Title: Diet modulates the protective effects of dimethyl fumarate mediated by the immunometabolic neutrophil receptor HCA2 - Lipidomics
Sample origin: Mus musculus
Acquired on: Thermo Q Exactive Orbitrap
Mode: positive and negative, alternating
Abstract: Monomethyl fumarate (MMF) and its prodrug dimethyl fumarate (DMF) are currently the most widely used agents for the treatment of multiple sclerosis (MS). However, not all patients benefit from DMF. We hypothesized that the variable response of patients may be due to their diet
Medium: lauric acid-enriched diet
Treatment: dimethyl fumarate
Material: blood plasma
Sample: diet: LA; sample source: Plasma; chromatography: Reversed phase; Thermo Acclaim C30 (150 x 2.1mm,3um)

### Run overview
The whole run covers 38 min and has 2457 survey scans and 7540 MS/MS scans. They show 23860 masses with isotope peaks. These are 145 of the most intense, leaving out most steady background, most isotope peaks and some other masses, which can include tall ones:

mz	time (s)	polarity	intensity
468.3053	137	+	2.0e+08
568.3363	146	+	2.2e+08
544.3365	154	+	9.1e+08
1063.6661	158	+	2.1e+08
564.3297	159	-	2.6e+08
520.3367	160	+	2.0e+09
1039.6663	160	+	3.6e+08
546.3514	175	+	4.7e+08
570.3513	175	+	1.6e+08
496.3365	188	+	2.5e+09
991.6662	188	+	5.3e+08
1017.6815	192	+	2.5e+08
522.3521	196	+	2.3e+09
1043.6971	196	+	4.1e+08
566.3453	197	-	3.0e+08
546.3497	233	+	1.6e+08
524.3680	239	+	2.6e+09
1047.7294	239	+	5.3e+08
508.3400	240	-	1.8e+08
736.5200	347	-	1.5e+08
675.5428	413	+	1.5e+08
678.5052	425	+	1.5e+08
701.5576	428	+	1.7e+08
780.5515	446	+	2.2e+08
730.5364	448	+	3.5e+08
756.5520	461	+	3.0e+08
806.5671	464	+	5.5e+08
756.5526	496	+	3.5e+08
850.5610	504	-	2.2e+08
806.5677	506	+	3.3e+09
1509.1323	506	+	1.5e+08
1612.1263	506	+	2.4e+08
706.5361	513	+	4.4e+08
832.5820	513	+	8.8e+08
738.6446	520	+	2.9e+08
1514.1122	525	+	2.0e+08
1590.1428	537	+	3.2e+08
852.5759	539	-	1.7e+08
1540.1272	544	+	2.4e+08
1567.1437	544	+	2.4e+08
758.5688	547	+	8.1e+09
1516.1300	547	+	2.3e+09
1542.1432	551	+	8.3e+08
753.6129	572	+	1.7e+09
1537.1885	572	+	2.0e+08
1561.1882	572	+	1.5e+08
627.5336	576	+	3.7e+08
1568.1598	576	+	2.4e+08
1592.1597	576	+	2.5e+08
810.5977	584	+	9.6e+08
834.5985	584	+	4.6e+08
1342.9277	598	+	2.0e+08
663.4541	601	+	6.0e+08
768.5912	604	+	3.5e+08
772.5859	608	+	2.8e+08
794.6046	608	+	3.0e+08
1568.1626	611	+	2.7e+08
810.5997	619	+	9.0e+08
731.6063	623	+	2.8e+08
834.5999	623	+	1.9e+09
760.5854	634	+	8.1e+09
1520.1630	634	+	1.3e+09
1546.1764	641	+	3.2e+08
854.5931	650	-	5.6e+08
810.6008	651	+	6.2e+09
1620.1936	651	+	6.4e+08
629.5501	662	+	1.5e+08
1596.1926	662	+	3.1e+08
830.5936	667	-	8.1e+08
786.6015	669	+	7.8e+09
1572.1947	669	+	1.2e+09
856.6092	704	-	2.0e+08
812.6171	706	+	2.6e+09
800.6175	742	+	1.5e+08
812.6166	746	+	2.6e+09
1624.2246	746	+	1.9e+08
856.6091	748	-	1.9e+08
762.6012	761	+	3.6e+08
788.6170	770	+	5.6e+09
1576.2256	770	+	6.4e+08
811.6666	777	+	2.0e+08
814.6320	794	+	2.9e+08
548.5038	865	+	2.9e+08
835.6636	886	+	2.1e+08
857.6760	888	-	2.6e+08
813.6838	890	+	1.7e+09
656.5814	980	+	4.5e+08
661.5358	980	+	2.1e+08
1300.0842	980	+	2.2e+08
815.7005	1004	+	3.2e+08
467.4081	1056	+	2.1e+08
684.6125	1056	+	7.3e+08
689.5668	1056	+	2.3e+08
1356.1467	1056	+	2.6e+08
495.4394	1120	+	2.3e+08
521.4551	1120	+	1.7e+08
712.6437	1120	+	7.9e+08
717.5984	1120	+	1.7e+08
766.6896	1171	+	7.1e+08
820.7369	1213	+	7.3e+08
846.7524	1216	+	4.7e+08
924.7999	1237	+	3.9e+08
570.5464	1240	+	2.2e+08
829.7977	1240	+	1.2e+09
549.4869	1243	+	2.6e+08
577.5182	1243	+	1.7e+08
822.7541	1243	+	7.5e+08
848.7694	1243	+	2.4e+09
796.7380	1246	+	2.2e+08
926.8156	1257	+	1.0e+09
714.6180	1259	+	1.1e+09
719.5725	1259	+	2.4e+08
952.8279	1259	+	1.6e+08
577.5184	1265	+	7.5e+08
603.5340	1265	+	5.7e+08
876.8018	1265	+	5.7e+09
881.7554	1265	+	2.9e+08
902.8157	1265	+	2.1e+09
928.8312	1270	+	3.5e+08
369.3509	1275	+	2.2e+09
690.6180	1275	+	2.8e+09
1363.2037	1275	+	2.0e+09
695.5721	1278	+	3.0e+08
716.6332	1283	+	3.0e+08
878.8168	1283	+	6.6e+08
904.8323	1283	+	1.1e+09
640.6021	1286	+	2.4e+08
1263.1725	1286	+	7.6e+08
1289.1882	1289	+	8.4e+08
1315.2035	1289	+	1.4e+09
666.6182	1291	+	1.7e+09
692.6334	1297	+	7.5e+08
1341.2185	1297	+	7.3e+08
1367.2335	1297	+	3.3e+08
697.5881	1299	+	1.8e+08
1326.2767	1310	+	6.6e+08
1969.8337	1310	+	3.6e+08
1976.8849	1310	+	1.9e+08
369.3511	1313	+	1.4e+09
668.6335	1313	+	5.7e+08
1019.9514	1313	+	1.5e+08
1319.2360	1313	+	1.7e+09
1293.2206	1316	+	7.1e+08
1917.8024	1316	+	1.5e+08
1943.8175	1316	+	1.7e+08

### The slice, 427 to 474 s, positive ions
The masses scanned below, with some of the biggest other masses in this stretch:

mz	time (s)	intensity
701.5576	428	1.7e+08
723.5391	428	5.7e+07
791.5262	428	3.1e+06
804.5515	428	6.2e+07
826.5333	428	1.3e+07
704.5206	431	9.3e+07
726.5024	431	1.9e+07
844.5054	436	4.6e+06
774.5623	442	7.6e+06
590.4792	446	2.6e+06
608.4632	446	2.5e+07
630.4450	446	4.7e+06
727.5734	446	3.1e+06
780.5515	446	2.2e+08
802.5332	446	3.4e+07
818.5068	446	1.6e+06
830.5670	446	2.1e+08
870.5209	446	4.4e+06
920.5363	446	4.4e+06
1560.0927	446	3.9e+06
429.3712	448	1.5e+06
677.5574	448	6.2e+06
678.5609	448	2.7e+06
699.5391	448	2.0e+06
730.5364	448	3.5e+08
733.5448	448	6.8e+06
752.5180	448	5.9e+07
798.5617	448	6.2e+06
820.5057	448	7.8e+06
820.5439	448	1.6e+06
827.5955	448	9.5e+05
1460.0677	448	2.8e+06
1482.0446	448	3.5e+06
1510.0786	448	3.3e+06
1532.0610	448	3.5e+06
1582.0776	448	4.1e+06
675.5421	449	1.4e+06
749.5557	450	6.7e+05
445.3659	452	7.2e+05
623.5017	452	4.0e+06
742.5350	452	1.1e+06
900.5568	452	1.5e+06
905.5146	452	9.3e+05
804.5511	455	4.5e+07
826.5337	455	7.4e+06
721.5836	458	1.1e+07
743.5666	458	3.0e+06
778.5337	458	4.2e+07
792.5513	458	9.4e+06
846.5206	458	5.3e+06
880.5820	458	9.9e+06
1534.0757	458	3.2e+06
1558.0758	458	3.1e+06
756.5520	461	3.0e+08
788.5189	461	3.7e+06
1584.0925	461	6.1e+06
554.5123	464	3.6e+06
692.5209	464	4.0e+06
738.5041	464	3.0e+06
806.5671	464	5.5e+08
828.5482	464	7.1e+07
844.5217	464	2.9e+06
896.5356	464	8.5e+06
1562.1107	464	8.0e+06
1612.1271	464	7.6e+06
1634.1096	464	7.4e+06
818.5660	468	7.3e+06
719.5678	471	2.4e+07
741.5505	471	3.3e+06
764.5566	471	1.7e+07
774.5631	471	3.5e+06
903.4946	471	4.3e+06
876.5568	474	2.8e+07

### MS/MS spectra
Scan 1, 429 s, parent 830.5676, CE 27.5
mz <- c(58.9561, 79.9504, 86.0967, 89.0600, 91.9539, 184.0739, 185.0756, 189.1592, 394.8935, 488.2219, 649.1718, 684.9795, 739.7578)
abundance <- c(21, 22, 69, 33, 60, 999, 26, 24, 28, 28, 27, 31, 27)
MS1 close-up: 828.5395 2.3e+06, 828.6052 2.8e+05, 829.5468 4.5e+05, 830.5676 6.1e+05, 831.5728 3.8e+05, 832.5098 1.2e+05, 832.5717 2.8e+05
Level 3: PC 40:8 | C48H80NO8P | [M+H]+.
Annotated peaks: 184.0739 C5H15NO4P+; 86.0967 C5H12N+

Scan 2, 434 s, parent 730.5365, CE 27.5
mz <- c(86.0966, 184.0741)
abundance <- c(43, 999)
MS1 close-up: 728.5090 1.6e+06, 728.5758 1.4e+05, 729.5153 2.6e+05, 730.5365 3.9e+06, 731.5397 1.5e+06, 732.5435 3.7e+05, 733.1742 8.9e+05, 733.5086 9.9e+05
Composition C40H77NO8P+; not identified further. (p = 1.00). Likely class: Glycerophospholipids.
Annotated peaks: 184.0741 C5H15NO4P+; 86.0966 C5H12N+

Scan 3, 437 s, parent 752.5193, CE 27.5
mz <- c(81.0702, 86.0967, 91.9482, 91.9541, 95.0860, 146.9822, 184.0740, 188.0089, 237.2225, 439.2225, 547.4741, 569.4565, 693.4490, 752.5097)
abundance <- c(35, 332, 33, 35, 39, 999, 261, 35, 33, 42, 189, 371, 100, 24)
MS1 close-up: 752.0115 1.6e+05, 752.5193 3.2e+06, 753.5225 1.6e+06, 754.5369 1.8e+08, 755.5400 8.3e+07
Appears at about the same time as scan 2, and the two masses fit one molecule, C40H76NO8P, as [M+H]+ there and [M+Na]+ here. So this ion is probably C40H76NNaO8P+.
Annotated peaks: 693.4490 C37H67NaO8P+ loss of C3H9N; 439.2225 C21H37NaO6P+; 146.9822 C2H5NaO4P+; 86.0967 C5H12N+

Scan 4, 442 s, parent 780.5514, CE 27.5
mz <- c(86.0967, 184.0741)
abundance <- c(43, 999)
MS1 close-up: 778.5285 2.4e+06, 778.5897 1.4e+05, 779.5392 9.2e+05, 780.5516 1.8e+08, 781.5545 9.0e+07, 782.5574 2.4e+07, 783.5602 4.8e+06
Ion C44H79NO8P+, likely [M+H]+ of C44H78NO8P; structure open. (p = 1.00).
Annotated peaks: 184.0741 C5H15NO4P+; 86.0967 C5H12N+

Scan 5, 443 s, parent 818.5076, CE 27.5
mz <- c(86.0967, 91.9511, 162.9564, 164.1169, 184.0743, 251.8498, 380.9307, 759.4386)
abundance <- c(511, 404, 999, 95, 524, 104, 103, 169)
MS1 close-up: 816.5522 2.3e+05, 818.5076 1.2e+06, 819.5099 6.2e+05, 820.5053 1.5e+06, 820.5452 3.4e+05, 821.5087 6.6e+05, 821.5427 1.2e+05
Comes out with scan 4, and the two masses fit one molecule, C44H78NO8P, as [M+H]+ there and [M+K]+ here. [M+K]+ of PC 36:5, C44H78NO8P. This ion alone may not settle the call. (p = 0.91).
Annotated peaks: 759.4386 C41H69KO8P+ loss of C3H9N; 162.9564 C2H5KO4P+; 86.0967 C5H12N+

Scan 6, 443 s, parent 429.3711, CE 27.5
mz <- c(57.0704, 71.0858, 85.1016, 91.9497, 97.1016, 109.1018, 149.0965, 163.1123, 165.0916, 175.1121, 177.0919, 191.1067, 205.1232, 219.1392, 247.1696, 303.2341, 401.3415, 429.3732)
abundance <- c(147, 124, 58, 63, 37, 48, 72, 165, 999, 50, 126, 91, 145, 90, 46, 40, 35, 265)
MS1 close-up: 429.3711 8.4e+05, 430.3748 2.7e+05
Composition C29H49O2+; not identified further. (p = 0.99). Likely class: Prenol lipids.
Annotated peaks: 429.3732 precursor; 303.2341 C20H31O2+ loss of C9H18; 247.1696 C16H23O2+ loss of C13H26; 219.1392 C14H19O2+; 205.1232 C13H17O2+; 191.1067 C12H15O2+; 177.0919 C11H13O2+; 175.1121 C12H15O+; 165.0916 C10H13O2+; 163.1123 C11H15O+; 149.0965 C10H13O+; 109.1018 C8H13+; 85.1016 C6H13+; 71.0858 C5H11+; 57.0704 C4H9+
Candidates, with the chance of each: 0.12 Cc1c(C)c2c(c(C)c1O)C=CC(C)(CCCC(C)CCCC(C)CCCC(C)C)O2 as [M+H]+; 0.09 Tocopherylquinone, CC1=C(C)C(=O)C(CCC(C)(O)CCCC(C)CCCC(C)CCCC(C)C)=C(C)C1=O as [M+H-H2O]+; 0.04 Cc1c(C)c2c(c(C)c1O)CCC(C)(CCCC(C)CCCC(C)CCCC(C)(C)O)O2 as [M+H-H2O]+; 0.03 13-hydroxy-alpha-tocopherol, Cc1c(C)c2c(c(C)c1O)CCC(C)(CCCC(C)CCCC(C)CCCC(C)CO)O2 as [M+H-H2O]+; 0.72 other

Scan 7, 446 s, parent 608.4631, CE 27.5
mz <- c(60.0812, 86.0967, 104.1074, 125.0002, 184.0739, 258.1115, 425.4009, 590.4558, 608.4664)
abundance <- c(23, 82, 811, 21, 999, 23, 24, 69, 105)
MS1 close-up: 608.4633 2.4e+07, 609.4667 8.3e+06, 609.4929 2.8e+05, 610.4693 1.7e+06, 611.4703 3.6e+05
lysophosphatidylcholine; LPC 24:0; C32H66NO7P; [M+H]+.
Annotated peaks: 608.4664 precursor; 590.4558 C32H65NO6P+ loss of H2O; 184.0739 C5H15NO4P+; 104.1074 C5H14NO+; 86.0967 C5H12N+

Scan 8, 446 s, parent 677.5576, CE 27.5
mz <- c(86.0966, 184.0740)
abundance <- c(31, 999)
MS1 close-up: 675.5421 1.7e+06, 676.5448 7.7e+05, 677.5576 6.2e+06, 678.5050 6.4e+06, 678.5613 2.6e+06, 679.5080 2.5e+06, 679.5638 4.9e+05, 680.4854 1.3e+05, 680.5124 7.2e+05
Ion C37H78N2O6P+, likely [M+H]+ of C37H77N2O6P; structure open. (p = 0.93). Likely class: Sphingolipids.
Annotated peaks: 184.0740 C5H15NO4P+

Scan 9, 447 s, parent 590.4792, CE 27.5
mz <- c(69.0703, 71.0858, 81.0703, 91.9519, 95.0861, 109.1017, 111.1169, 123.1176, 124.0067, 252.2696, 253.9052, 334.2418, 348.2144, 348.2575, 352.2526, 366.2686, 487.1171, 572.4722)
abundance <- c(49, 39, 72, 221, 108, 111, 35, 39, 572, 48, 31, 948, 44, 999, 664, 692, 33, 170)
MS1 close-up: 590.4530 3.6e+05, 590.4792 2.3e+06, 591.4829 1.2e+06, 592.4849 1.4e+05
C33H67NO5S, [M+H]+: CCCCCCCCCCCCCCCC(O)C(CS(=O)(=O)O)NC(=O)CCCCCCCCCCCCCC or an isomer (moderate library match). Chain isomers are possible.
Annotated peaks: 572.4722 C33H66NO4S+ loss of H2O; 366.2686 C18H40NO4S+; 352.2526 C17H38NO4S+; 348.2575 C18H38NO3S+; 334.2418 C17H36NO3S+; 124.0067 C2H6NO3S+; 123.1176 C9H15+; 109.1017 C8H13+; 95.0861 C7H11+; 81.0703 C6H9+

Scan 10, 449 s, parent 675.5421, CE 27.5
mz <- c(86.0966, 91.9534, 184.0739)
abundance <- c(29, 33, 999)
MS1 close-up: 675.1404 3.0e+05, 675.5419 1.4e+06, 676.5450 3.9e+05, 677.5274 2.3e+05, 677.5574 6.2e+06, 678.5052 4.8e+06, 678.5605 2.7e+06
Ion C37H76N2O6P+, likely [M+H]+ of C37H75N2O6P; structure open. (p = 0.97).
Annotated peaks: 184.0739 C5H15NO4P+

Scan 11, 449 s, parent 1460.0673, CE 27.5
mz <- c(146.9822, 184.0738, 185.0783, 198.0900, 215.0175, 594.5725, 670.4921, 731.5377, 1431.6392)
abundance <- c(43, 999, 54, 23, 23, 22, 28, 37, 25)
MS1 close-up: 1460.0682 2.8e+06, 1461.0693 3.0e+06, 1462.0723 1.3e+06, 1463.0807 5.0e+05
This mass peaks at the same time as that of scan 2, and together they fit one molecule, C40H76NO8P, as [M+H]+ there and [2M+H]+ here. Probably PC 32:2, C40H76NO8P, as [2M+H]+. This ion alone may not settle the call. (p = 0.86).
Annotated peaks: 184.0738 C5H15NO4P+

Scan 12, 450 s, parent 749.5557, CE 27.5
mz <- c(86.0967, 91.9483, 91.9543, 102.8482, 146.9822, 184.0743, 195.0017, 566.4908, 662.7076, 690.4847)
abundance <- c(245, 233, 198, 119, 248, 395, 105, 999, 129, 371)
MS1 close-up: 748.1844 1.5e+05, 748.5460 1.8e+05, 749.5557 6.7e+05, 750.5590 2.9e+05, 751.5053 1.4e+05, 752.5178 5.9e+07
Ion C41H79N2NaO6P+, likely [M+Na]+ of C41H79N2O6P; structure open. (p = 0.95). Likely class: Sphingolipids.
Annotated peaks: 690.4847 C38H70NNaO6P+ loss of C3H9N; 146.9822 C2H5NaO4P+; 86.0967 C5H12N+

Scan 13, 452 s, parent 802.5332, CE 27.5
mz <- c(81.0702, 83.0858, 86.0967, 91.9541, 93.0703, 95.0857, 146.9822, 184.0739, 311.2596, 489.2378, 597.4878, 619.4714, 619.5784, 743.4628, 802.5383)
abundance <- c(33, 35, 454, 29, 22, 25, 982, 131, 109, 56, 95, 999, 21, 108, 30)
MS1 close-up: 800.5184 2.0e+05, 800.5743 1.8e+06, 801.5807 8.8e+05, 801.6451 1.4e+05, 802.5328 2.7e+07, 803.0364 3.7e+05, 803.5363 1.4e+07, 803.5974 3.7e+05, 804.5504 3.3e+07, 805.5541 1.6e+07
Appears at about the same time as scan 5, and together they fit one molecule, C44H78NO8P, as [M+K]+ there and [M+Na]+ here. [M+Na]+ of PC 36:5, C44H78NO8P. (p = 0.92).
Annotated peaks: 802.5383 precursor; 743.4628 C41H69NaO8P+ loss of C3H9N; 489.2378 C25H39NaO6P+; 146.9822 C2H5NaO4P+; 86.0967 C5H12N+

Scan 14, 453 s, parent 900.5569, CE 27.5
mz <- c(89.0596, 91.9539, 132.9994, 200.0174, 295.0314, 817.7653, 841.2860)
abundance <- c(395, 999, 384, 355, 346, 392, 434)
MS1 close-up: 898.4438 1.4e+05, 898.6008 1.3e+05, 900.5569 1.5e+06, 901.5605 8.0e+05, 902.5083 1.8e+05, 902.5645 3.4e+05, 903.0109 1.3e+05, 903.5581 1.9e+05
Ion formula probably C47H83NO13P+. This ion alone may not settle the call. Some main peaks are unassigned, so the spectrum may be mixed.

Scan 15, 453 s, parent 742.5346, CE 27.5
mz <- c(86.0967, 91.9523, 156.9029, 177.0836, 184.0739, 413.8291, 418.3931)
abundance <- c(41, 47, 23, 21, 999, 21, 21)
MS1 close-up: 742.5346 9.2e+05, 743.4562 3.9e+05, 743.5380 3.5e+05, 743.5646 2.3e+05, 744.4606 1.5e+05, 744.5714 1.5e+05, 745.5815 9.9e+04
Ion formula probably C41H77NO8P+. (p = 0.83).
Annotated peaks: 184.0739 C5H15NO4P+; 86.0967 C5H12N+

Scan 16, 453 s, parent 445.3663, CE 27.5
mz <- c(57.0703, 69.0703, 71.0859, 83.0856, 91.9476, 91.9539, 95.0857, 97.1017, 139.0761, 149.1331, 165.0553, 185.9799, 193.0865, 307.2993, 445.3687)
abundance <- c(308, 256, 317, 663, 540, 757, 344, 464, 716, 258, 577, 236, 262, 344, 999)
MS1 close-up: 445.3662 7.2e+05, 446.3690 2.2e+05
Ion formula probably C29H49O3+. This spectrum alone may not be enough to confirm it. (p = 0.82).
Annotated peaks: 445.3687 precursor; 307.2993 C21H39O+ loss of C8H10O2; 193.0865 C11H13O3+; 165.0553 C9H9O3+; 149.1331 C11H17+; 139.0761 C8H11O2+; 97.1017 C7H13+; 95.0857 C7H11+; 83.0856 C6H11+; 71.0859 C5H11+; 69.0703 C5H9+; 57.0703 C4H9+

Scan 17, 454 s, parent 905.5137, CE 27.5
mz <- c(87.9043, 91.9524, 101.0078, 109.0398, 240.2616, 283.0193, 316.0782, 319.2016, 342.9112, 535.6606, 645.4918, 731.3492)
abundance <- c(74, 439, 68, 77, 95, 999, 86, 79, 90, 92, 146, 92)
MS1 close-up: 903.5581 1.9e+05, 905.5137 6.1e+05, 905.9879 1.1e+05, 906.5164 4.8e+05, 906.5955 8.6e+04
A weak lead: PI 38:6, C47H79O13P, [M+Na]+. This scan alone may not settle the call. (p = 0.66).
Annotated peaks: 731.3492 C37H57NaO11P+ loss of C10H22O2; 283.0193 C6H13NaO9P+

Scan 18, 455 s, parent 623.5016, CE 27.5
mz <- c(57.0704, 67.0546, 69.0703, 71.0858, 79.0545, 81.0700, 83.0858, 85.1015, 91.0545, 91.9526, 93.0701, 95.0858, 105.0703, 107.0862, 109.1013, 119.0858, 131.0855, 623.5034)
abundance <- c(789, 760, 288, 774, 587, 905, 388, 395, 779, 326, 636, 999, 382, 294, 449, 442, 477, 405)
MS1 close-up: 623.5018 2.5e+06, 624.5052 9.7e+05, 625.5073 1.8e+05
Ion formula probably C41H67O4+.
Annotated peaks: 623.5034 precursor; 131.0855 C10H11+; 119.0858 C9H11+; 109.1013 C8H13+; 107.0862 C8H11+; 105.0703 C8H9+; 95.0858 C7H11+; 93.0701 C7H9+; 91.0545 C7H7+; 85.1015 C6H13+; 83.0858 C6H11+; 81.0700 C6H9+; 79.0545 C6H7+; 71.0858 C5H11+; 69.0703 C5H9+; 67.0546 C5H7+; 57.0704 C4H9+

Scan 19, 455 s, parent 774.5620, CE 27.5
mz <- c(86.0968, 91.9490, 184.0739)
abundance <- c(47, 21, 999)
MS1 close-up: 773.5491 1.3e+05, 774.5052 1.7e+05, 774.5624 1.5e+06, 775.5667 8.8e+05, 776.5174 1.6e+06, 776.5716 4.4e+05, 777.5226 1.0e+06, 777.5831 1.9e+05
Probably PC 34:2;O, C42H80NO9P, as [M+H]+. (p = 0.86).
Annotated peaks: 184.0739 C5H15NO4P+; 86.0968 C5H12N+

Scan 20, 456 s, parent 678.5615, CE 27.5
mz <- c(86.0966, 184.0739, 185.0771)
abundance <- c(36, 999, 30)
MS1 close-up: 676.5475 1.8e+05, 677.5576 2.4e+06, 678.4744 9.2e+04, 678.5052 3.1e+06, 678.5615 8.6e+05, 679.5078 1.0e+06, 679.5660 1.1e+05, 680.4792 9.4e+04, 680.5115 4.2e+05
Probably SM 32:0;O2, C37H77N2O6P, as [M+H]+. The selected precursor is its M+1 isotope peak. (p = 0.75) The spectrum may be mixed.

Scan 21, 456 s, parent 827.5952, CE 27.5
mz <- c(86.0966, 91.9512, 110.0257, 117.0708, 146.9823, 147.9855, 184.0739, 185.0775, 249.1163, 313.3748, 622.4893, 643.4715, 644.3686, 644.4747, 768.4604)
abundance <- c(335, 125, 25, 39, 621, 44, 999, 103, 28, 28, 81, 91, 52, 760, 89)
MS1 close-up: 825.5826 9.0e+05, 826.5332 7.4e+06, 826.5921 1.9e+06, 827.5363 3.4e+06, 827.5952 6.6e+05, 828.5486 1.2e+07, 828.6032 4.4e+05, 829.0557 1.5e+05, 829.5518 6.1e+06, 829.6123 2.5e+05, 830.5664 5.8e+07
Ion formula probably C46H85NO9P+. The selected precursor is its M+1 isotope peak. The spectrum may be mixed.

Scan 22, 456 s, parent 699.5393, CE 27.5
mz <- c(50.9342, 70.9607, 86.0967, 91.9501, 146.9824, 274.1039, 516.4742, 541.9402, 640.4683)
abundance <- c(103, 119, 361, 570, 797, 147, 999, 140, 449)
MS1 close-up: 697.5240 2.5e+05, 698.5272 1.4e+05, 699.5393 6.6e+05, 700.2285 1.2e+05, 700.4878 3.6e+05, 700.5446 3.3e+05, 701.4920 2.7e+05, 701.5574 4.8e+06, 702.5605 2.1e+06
Appears at about the same time as scan 8, and together they fit one molecule, C37H77N2O6P, as [M+H]+ there and [M+Na]+ here. [M+Na]+ of SM 32:0;O2, C37H77N2O6P. (p = 0.94).
Annotated peaks: 640.4683 C34H68NNaO6P+ loss of C3H9N; 146.9824 C2H5NaO4P+; 86.0967 C5H12N+

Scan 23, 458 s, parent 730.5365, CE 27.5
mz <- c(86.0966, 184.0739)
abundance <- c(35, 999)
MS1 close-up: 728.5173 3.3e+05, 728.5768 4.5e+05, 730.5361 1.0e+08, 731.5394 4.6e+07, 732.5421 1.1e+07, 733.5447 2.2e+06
Comes out with scan 11, and together they fit one molecule, C40H76NO8P, as [2M+H]+ there and [M+H]+ here. The ion is then C40H77NO8P+.
Annotated peaks: 184.0739 C5H15NO4P+

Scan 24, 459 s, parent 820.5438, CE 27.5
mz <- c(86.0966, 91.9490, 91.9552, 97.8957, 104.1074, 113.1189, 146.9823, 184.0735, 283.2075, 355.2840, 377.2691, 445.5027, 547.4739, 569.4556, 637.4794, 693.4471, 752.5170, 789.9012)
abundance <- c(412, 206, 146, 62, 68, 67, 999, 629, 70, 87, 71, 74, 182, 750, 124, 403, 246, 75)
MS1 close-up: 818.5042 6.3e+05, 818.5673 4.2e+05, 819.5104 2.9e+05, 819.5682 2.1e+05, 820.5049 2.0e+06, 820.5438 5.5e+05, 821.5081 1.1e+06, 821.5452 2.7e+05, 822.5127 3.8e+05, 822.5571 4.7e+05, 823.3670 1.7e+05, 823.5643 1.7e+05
By mass alone: 104.1074 C5H14NO+, 86.0966 C5H12N+. The spectrum may be mixed.

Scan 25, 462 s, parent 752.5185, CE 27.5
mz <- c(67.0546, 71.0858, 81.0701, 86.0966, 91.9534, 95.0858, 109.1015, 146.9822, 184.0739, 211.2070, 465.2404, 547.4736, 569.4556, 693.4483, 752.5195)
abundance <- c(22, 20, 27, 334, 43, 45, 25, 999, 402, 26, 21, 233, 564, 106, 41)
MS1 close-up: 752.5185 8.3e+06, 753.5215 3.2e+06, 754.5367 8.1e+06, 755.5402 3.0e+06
This mass peaks at the same time as that of scan 2, and together they fit one molecule, C40H76NO8P, as [M+H]+ there and [M+Na]+ here. The ion is then C40H76NNaO8P+.
Annotated peaks: 752.5195 precursor; 693.4483 C37H67NaO8P+ loss of C3H9N; 146.9822 C2H5NaO4P+; 95.0858 C7H11+; 86.0966 C5H12N+

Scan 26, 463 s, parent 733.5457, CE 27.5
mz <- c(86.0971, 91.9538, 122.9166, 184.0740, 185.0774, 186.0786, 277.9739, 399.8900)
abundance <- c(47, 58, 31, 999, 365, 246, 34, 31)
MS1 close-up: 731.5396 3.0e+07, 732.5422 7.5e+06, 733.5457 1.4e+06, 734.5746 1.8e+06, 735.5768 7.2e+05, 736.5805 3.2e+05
Ion formula probably C39H78N2O8P+. This ion alone may not settle the call. (p = 0.78).
Annotated peaks: 184.0740 C5H15NO4P+; 86.0971 C5H12N+

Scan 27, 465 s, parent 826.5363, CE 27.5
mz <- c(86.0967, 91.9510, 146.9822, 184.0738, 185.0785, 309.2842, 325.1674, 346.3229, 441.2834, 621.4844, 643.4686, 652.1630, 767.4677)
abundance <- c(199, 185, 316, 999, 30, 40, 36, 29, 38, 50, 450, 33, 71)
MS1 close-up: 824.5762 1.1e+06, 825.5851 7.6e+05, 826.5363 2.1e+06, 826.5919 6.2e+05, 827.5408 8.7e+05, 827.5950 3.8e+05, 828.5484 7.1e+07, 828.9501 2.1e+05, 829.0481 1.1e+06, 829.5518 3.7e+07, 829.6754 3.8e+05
Ion formula probably C46H78NNaO8P+. (p = 0.87). Likely class: Glycerophospholipids.
Annotated peaks: 767.4677 C43H69NaO8P+ loss of C3H9N; 146.9822 C2H5NaO4P+; 86.0967 C5H12N+

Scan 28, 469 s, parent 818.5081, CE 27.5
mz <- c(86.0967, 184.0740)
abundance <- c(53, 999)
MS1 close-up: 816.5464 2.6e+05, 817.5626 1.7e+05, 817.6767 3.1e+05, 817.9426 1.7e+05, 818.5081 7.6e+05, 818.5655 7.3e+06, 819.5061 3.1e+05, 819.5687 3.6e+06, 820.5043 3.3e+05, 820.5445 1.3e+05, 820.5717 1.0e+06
This mass peaks at the same time as that of scan 4, and together they fit one molecule, C44H78NO8P, as [M+H]+ there and [M+K]+ here. [M+K]+ of PC 36:5, C44H78NO8P. This ion alone may not settle the call. (p = 0.90).
Annotated peaks: 86.0967 C5H12N+

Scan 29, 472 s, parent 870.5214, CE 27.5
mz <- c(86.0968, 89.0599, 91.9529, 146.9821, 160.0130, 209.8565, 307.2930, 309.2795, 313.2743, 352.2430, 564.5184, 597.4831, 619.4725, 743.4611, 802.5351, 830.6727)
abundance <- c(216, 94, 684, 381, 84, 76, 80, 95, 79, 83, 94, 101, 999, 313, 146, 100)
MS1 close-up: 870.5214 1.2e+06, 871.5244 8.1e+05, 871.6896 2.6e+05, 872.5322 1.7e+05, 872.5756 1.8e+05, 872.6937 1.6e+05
By mass alone: 89.0599 C4H9O2+, 86.0968 C5H12N+.

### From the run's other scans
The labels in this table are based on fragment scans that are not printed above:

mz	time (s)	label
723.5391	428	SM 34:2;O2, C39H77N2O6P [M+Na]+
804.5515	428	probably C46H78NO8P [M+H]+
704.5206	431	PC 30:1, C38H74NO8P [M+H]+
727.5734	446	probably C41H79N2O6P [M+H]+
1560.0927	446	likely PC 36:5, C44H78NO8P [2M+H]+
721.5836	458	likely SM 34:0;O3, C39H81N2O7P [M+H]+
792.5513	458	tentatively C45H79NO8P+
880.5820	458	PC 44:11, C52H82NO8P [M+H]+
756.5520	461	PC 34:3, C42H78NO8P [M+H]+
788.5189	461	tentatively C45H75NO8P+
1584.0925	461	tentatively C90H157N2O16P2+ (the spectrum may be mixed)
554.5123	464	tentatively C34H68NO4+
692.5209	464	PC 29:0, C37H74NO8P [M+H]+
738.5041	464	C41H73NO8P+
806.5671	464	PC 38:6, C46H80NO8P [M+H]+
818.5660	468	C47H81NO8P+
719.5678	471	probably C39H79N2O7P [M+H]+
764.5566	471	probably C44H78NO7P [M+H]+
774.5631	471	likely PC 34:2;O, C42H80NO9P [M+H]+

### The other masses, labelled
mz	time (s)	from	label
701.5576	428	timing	probably [M+H]+ of the molecule that gives 723.5391 (SM 34:2;O2)
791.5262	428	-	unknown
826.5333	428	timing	probably [M+Na]+ of the molecule that gives 804.5515 (C46H78NO8P)
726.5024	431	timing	probably [M+Na]+ of the molecule that gives 704.5206 (PC 30:1)
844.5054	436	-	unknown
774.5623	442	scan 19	likely PC 34:2;O, C42H80NO9P [M+H]+
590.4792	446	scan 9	tentatively CCCCCCCCCCCCCCCC(O)C(CS(=O)(=O)O)NC(=O)CCCCCCCCCCCCCC or an isomer, C33H67NO5S [M+H]+
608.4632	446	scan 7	LPC 24:0, C32H66NO7P [M+H]+
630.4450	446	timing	probably [M+Na]+ of the molecule that gives 608.4632 (LPC 24:0)
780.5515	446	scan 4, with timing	probably [M+H]+ of the molecule that gives 802.5332 (PC 36:5)
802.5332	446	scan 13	PC 36:5, C44H78NO8P [M+Na]+
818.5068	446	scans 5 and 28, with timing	probably [M+K]+ of the molecule that gives 802.5332 (PC 36:5)
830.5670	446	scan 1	PC 40:8, C48H80NO8P [M+H]+
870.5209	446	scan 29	unknown
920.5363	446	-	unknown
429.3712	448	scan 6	C29H49O2+
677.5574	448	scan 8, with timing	probably [M+H]+ of the molecule that gives 699.5391 (SM 32:0;O2)
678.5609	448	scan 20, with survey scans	probably an isotope peak of 677.5574
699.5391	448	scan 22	SM 32:0;O2, C37H77N2O6P [M+Na]+
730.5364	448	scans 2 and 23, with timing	probably [M+H]+ of the molecule that gives 1460.0677 (likely PC 32:2)
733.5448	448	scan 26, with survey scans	probably an isotope peak of 730.5364, and not the ion that its scan alone suggests
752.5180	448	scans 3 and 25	C40H76NNaO8P+
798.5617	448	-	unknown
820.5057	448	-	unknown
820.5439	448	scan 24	unknown
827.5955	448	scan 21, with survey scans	probably an isotope peak of 826.5917
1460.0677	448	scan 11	likely PC 32:2, C40H76NO8P [2M+H]+
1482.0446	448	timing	probably [2M+Na]+ of the molecule that gives 1460.0677 (likely PC 32:2)
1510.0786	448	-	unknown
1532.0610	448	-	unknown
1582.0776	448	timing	probably [2M+Na]+ of the molecule that gives 802.5332 (PC 36:5)
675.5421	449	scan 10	probably C37H75N2O6P [M+H]+
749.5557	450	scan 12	probably C41H79N2O6P [M+Na]+
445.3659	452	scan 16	tentatively C29H49O3+
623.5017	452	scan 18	tentatively C41H67O4+
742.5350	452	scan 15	tentatively C41H77NO8P+
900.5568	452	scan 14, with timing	probably [M+NH4]+ of the molecule that gives 905.5146 (tentatively PI 38:6)
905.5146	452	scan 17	tentatively PI 38:6, C47H79O13P [M+Na]+
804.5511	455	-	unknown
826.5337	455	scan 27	tentatively C46H78NNaO8P+
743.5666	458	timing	probably [M+Na]+ of the molecule that gives 721.5836 (likely SM 34:0;O3)
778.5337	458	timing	probably [M+Na]+ of the molecule that gives 756.5520 (PC 34:3)
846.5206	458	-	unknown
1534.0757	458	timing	probably [2M+Na]+ of the molecule that gives 756.5520 (PC 34:3)
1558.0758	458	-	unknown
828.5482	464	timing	probably [M+Na]+ of the molecule that gives 806.5671 (PC 38:6)
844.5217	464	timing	probably [M+K]+ of the molecule that gives 806.5671 (PC 38:6)
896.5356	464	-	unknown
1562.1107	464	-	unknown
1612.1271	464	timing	probably [2M+H]+ of the molecule that gives 806.5671 (PC 38:6)
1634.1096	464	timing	probably [2M+Na]+ of the molecule that gives 806.5671 (PC 38:6)
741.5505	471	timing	probably [M+Na]+ of the molecule that gives 719.5678 (C39H79N2O7P)
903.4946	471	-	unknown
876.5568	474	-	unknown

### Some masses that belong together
- At 428 s, 2 masses probably come from one molecule, SM 34:2;O2 (C39H77N2O6P): 723.5391 [M+Na]+ and 701.5576 [M+H]+.
- At 428 s, 2 masses probably come from one molecule, C46H78NO8P: 804.5515 [M+H]+ and 826.5333 [M+Na]+.
- At 431 s, 2 masses probably come from one molecule, PC 30:1 (C38H74NO8P): 704.5206 [M+H]+ and 726.5024 [M+Na]+.
- At 446 s, 4 masses probably come from one molecule, PC 36:5 (C44H78NO8P): 802.5332 [M+Na]+, 780.5515 [M+H]+, 818.5068 [M+K]+ and 1582.0776 [2M+Na]+.
- At 446 s, 2 masses probably come from one molecule, LPC 24:0 (C32H66NO7P): 608.4632 [M+H]+ and 630.4450 [M+Na]+.
- At 448 s, 2 masses probably come from one molecule, SM 32:0;O2 (C37H77N2O6P): 699.5391 [M+Na]+ and 677.5574 [M+H]+.
- At 448 s, 3 masses probably come from one molecule, likely PC 32:2 (C40H76NO8P): 1460.0677 [2M+H]+, 730.5364 [M+H]+ and 1482.0446 [2M+Na]+.
- At 452 s, 2 masses probably come from one molecule, tentatively PI 38:6 (C47H79O13P): 905.5146 [M+Na]+ and 900.5568 [M+NH4]+.
- At 458 s, 2 masses probably come from one molecule, likely SM 34:0;O3 (C39H81N2O7P): 721.5836 [M+H]+ and 743.5666 [M+Na]+.
- At 461 s, 3 masses probably come from one molecule, PC 34:3 (C42H78NO8P): 756.5520 [M+H]+, 778.5337 [M+Na]+ and 1534.0757 [2M+Na]+.
- At 464 s, 5 masses probably come from one molecule, PC 38:6 (C46H80NO8P): 806.5671 [M+H]+, 828.5482 [M+Na]+, 844.5217 [M+K]+, 1612.1271 [2M+H]+ and 1634.1096 [2M+Na]+.
- At 471 s, 2 masses probably come from one molecule, C39H79N2O7P: 719.5678 [M+H]+ and 741.5505 [M+Na]+.